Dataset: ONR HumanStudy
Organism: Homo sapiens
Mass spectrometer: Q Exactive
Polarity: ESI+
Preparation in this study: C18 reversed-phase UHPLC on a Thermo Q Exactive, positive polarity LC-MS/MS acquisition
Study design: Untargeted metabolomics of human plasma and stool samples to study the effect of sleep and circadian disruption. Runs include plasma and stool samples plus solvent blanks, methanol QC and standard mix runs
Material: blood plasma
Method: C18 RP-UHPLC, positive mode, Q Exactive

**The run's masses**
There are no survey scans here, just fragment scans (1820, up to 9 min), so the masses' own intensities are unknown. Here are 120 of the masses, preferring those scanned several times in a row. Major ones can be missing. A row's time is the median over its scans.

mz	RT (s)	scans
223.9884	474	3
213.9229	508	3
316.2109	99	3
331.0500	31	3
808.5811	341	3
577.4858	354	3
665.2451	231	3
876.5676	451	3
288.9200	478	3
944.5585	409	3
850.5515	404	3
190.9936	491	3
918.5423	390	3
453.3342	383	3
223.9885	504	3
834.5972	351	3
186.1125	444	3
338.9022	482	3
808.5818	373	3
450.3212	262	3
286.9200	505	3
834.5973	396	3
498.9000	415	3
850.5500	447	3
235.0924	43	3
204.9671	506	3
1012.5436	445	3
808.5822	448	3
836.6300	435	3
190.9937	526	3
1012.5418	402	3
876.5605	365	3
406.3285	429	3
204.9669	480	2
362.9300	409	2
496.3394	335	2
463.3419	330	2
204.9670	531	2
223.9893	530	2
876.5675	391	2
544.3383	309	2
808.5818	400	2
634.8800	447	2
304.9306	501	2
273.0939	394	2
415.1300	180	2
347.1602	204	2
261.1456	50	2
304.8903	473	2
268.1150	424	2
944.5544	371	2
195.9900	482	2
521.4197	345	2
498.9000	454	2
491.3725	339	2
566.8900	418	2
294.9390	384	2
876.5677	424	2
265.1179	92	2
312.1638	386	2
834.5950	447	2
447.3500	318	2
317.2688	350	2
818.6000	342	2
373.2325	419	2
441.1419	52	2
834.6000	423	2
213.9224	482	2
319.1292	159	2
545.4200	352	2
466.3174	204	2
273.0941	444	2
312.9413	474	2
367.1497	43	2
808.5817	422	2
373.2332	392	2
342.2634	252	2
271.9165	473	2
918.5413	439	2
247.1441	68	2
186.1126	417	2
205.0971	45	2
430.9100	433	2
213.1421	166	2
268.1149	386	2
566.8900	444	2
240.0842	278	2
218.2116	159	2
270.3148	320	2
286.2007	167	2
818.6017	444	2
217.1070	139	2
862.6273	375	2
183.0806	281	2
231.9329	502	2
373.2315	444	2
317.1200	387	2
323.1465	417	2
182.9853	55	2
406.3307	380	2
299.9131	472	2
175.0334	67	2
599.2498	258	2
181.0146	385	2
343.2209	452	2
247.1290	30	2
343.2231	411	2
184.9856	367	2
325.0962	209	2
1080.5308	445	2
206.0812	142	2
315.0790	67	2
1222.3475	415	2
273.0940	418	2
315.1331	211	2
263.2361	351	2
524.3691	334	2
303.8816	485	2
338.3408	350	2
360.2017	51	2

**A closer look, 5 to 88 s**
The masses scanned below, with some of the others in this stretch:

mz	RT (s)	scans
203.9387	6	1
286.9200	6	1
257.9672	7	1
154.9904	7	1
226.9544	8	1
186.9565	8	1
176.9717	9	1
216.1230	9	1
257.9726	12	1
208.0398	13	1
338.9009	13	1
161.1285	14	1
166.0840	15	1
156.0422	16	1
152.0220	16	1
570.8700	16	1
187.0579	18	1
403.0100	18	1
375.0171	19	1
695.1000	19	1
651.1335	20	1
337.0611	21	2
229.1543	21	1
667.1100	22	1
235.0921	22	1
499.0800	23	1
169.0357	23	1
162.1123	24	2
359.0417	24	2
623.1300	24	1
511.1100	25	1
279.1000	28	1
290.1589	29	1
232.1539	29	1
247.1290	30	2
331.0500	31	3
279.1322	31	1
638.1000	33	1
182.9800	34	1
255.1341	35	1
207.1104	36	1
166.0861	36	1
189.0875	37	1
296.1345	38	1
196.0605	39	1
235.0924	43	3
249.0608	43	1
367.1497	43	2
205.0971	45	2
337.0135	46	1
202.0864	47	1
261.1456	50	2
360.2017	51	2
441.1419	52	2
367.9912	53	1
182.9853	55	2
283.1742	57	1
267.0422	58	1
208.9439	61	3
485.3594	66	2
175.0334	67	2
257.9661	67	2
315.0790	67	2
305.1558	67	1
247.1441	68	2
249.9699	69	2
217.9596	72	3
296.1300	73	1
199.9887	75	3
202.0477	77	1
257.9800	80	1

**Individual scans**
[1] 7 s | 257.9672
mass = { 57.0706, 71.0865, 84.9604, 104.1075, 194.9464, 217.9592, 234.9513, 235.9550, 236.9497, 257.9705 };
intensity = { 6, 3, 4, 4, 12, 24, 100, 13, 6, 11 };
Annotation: Likely inorganic or metal-containing ion. Estimated probability 0.80.

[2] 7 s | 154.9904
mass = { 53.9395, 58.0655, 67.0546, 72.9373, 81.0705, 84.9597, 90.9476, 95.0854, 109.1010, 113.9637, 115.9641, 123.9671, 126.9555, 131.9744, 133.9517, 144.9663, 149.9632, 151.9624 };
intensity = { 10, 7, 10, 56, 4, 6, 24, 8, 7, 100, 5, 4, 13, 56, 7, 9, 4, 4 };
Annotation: Likely inorganic or metal-containing ion. Estimated probability 0.80.

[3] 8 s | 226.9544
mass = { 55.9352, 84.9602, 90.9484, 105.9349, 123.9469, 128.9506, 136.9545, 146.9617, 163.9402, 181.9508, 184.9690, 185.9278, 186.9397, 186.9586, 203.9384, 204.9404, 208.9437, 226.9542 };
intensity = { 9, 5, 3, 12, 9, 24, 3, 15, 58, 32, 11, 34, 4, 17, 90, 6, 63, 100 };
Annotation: Likely salt cluster ion. Estimated probability 0.80.

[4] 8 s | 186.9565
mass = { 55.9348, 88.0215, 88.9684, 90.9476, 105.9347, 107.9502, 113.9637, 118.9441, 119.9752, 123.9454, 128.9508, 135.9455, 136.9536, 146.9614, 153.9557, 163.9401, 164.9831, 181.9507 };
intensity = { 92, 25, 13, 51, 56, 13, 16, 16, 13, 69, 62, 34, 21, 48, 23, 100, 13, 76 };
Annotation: Likely inorganic or metal-containing ion. Estimated probability 0.80.

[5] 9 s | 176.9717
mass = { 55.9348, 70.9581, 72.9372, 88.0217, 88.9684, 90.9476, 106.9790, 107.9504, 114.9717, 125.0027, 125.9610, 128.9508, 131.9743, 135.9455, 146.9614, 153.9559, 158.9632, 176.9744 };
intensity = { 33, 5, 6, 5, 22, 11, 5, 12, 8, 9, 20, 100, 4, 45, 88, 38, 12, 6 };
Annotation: Likely inorganic or metal-containing ion. Estimated probability 0.80.

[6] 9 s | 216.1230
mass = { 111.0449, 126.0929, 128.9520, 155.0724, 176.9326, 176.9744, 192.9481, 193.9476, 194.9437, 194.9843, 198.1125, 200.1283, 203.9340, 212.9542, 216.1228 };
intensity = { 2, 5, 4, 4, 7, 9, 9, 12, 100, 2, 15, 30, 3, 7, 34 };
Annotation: Tentative composition C10H18NO4+. A better scan would help confirm this. Some main peaks are unassigned, so the spectrum may be mixed.

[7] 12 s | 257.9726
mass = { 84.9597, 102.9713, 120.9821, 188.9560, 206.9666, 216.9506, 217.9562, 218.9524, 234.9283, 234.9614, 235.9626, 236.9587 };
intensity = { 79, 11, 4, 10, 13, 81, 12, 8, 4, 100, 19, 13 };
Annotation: Likely inorganic or metal-containing ion. Estimated probability 0.80.

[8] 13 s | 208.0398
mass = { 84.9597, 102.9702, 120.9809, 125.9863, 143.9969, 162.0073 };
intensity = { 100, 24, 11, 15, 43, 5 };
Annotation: Likely calcium adduct ion: CaC7H10N3O2+. Estimated probability 0.80.

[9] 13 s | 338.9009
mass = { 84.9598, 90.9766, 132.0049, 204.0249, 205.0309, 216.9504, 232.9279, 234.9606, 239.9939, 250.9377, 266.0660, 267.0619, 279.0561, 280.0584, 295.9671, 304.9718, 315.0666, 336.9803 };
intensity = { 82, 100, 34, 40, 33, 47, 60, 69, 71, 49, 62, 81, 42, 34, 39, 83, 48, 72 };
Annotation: Likely inorganic or metal-containing ion. A better scan would help confirm this. Estimated probability 0.76.

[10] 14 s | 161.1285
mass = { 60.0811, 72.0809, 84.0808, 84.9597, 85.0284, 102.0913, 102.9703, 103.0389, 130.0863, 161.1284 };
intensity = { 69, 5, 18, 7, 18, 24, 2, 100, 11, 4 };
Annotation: Tentative composition C7H17N2O2+. Estimated probability 0.59.
Annotated peaks:
  60.0811 C3H10N+
  72.0809 C4H10N+ (C3H7NO2 lost)
  84.0808 C5H10N+ (C2H7NO2 lost)
  85.0284 C4H5O2+
  102.0913 C5H12NO+ (C2H5NO lost)
  130.0863 C6H12NO2+ (CH5N lost)
  161.1284 C7H17N2O2+ (precursor)

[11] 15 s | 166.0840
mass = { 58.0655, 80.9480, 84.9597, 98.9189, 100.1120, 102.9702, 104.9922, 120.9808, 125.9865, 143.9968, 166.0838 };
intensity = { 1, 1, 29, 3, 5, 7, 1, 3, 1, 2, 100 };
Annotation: Tentative composition C7H13NNaO2+. Another ion of the same compound would help confirm this.

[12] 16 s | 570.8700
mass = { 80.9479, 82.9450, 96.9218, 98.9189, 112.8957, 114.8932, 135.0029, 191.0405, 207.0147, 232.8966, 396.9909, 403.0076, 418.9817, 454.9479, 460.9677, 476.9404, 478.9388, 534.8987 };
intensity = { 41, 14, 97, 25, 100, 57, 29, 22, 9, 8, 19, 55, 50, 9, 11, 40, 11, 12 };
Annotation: Likely inorganic or metal-containing ion. Estimated probability 0.80.

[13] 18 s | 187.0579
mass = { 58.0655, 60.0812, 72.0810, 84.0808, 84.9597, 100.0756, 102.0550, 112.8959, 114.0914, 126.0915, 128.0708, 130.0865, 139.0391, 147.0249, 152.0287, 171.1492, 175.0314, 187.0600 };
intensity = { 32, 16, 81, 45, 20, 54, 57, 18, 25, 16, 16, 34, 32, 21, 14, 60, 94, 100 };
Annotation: Unknown.

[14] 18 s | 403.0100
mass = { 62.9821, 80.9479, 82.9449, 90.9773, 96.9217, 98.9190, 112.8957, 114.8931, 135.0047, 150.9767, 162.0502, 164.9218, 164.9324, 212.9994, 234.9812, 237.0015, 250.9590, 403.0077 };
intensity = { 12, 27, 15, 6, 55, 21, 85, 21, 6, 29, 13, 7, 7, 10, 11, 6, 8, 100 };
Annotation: Likely inorganic or metal-containing ion. Estimated probability 0.80.

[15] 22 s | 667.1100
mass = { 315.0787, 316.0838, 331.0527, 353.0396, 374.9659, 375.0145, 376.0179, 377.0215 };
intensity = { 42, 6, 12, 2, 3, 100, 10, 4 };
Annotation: Candidate ion formulas, none certain: C26H28NaO19+ 0.36.

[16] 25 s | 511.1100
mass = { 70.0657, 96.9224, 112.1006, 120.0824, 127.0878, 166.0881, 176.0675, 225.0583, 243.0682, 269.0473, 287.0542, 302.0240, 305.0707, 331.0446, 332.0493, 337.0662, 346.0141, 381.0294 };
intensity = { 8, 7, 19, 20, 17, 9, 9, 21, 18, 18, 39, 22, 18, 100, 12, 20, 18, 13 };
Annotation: Neutral losses: C6H12O6 to 331.0446. Small ions: 70.0657 C4H8N+.

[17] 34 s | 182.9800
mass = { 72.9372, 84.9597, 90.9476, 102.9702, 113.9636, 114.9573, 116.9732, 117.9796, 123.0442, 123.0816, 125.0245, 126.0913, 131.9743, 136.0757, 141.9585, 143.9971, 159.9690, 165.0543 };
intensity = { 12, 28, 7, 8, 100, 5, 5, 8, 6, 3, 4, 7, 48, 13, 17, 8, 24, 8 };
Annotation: Likely inorganic or metal-containing ion. Estimated probability 0.80.

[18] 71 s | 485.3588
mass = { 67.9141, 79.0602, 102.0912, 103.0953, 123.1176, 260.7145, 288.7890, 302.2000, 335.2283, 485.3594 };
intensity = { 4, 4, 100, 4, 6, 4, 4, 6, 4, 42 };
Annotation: Likely CC1(C)CC(OC(=O)CCC(=O)OC2CC(C)(C)N(CCO)C(C)(C)C2)CC(C)(C)N1CCO (C26H48N2O6, [M+H]+). Estimated probability 0.70.
Annotated peaks:
  102.0912 C5H12NO+
  123.1176 C9H15+
  485.3594 C26H49N2O6+ (precursor)
Possible structures for C26H48N2O6 [M+H]+ (probability):
  CC1(C)CC(OC(=O)CCC(=O)OC2CC(C)(C)N(CCO)C(C)(C)C2)CC(C)(C)N1CCO 0.70
  CCON1C(C)(C)CC(OC(=O)CCC(=O)OC2CC(C)(C)N(OCC)C(C)(C)C2)CC1(C)C 0.04
  none of these 0.26

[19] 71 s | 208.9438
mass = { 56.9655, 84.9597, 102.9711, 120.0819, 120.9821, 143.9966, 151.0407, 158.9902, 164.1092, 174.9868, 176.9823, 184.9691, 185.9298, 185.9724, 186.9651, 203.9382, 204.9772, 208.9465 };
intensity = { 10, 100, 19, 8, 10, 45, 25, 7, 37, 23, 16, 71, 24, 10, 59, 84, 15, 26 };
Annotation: Likely inorganic or metal-containing ion. Estimated probability 0.80.

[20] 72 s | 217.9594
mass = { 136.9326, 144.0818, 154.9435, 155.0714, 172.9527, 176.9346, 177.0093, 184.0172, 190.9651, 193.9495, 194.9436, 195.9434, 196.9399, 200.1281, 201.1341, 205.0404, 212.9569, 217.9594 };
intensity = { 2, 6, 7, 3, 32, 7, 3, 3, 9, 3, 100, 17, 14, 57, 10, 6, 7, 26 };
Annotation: Likely inorganic or metal-containing ion. Estimated probability 0.80.

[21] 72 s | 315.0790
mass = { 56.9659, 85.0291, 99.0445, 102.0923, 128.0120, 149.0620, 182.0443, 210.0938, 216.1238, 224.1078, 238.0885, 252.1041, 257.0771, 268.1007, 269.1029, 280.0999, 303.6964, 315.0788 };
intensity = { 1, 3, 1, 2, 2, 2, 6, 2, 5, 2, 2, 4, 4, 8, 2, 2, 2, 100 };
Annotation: Tentative composition C10H16N2NaO8+.

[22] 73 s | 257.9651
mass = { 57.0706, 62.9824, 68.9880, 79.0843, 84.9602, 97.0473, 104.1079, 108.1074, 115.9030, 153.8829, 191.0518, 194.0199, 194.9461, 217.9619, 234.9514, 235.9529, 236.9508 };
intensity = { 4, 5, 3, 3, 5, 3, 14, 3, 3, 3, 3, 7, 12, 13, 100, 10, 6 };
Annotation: Likely inorganic or metal-containing ion. Estimated probability 0.80.

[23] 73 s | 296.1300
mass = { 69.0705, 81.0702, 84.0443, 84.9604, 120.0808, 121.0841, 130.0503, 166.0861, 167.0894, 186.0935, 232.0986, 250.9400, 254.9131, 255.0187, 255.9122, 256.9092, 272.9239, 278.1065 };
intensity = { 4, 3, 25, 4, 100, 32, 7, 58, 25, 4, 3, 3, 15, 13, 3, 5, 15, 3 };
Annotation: Small ions: 130.0503 C5H8NO3+, 120.0808 C8H10N+, 84.0443 C4H6NO+. Commonly read as 120.0808 (phenylalanine immonium), 84.0443 (glutamate or glutamine fragment), though other structures fit.

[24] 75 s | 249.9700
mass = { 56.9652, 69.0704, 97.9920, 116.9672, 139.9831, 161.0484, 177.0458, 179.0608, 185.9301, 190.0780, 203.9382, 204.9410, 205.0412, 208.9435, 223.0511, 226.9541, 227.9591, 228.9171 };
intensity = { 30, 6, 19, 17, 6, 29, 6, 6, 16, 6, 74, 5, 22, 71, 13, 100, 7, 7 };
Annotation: Likely inorganic or metal-containing ion. Estimated probability 0.80.

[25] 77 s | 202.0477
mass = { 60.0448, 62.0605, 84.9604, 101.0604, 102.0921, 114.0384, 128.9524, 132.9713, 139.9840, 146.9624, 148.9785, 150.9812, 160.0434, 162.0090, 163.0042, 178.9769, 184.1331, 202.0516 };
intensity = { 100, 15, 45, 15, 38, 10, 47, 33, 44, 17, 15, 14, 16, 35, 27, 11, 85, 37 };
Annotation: Composition C9H9NNaO3+; not identified further. Another ion of the same compound would help confirm this. Some main peaks are unassigned, so the spectrum may be mixed.

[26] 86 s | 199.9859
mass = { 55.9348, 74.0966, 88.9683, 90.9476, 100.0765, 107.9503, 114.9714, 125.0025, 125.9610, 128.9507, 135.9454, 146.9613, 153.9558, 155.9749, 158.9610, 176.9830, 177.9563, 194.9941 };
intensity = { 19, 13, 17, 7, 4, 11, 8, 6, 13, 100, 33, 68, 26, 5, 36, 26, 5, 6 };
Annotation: Likely inorganic or metal-containing ion. Estimated probability 0.80.

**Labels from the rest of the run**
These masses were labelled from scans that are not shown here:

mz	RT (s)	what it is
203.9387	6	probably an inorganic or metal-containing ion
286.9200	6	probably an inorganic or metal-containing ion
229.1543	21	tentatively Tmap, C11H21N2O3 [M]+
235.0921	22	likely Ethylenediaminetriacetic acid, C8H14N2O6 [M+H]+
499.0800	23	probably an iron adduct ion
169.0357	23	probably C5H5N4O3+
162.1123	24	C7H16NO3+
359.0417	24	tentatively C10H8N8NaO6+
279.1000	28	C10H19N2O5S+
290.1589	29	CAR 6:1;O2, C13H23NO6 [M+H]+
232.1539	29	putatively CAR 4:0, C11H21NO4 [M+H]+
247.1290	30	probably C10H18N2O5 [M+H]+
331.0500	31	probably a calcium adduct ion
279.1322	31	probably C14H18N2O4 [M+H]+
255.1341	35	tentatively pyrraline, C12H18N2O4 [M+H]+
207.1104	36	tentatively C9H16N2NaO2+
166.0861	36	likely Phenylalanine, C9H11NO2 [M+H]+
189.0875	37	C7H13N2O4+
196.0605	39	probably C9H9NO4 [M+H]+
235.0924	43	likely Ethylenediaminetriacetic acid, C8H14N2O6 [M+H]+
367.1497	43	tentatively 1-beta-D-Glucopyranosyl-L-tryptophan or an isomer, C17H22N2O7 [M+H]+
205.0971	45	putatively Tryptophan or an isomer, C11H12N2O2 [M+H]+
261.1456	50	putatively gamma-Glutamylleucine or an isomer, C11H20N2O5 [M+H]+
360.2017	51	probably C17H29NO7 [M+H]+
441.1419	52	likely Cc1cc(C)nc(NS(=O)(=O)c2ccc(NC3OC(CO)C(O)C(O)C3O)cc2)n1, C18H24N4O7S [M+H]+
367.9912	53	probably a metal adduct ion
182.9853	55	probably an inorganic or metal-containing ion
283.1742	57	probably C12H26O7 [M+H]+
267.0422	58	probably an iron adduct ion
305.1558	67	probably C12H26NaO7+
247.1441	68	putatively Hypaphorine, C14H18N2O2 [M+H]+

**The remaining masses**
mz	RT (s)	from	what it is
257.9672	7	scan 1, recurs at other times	probably an inorganic or metal-containing ion (perhaps background, or a peak's tail)
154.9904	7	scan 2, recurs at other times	probably an inorganic or metal-containing ion (perhaps background, or a peak's tail)
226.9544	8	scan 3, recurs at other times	probably a salt cluster ion (perhaps background, or a peak's tail)
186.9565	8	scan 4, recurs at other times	probably an inorganic or metal-containing ion (perhaps background, or a peak's tail)
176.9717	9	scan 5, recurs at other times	probably an inorganic or metal-containing ion (perhaps background, or a peak's tail)
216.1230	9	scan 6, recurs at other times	tentatively C10H18NO4+ (the spectrum may be mixed) (perhaps background, or a peak's tail)
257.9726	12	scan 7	probably an inorganic or metal-containing ion
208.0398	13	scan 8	probably a calcium adduct ion
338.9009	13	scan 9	probably an inorganic or metal-containing ion
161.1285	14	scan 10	tentatively C7H17N2O2+
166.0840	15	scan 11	tentatively C7H13NNaO2+
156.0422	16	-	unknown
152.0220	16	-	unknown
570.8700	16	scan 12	probably an inorganic or metal-containing ion
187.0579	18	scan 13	unknown
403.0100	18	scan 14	probably an inorganic or metal-containing ion
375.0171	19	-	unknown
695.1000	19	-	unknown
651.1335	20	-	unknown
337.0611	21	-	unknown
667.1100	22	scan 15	unknown
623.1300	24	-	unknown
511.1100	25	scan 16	unknown
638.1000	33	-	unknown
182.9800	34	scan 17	probably an inorganic or metal-containing ion
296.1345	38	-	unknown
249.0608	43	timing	probably [M+2Na-H]+ of the molecule that gives 205.0971 (putatively Tryptophan or an isomer)
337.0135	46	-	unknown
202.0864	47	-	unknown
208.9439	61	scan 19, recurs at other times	probably an inorganic or metal-containing ion (perhaps background, or a peak's tail)
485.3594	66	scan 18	likely CC1(C)CC(OC(=O)CCC(=O)OC2CC(C)(C)N(CCO)C(C)(C)C2)CC(C)(C)N1CCO, C26H48N2O6 [M+H]+, usually a lab contaminant
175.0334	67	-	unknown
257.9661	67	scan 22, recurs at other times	probably an inorganic or metal-containing ion (perhaps background, or a peak's tail)
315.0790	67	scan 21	tentatively C10H16N2NaO8+
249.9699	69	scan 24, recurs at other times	probably an inorganic or metal-containing ion (perhaps background, or a peak's tail)
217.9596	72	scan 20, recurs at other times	probably an inorganic or metal-containing ion (perhaps background, or a peak's tail)
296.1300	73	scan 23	unknown
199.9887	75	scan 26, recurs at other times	probably an inorganic or metal-containing ion (perhaps background, or a peak's tail)
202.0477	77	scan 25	probably C9H9NNaO3+ (the spectrum may be mixed)
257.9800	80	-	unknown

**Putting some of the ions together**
- At 45 s, 2 masses probably come from one molecule, putatively Tryptophan or an isomer (C11H12N2O2): 205.0971 [M+H]+ and 249.0608 [M+2Na-H]+.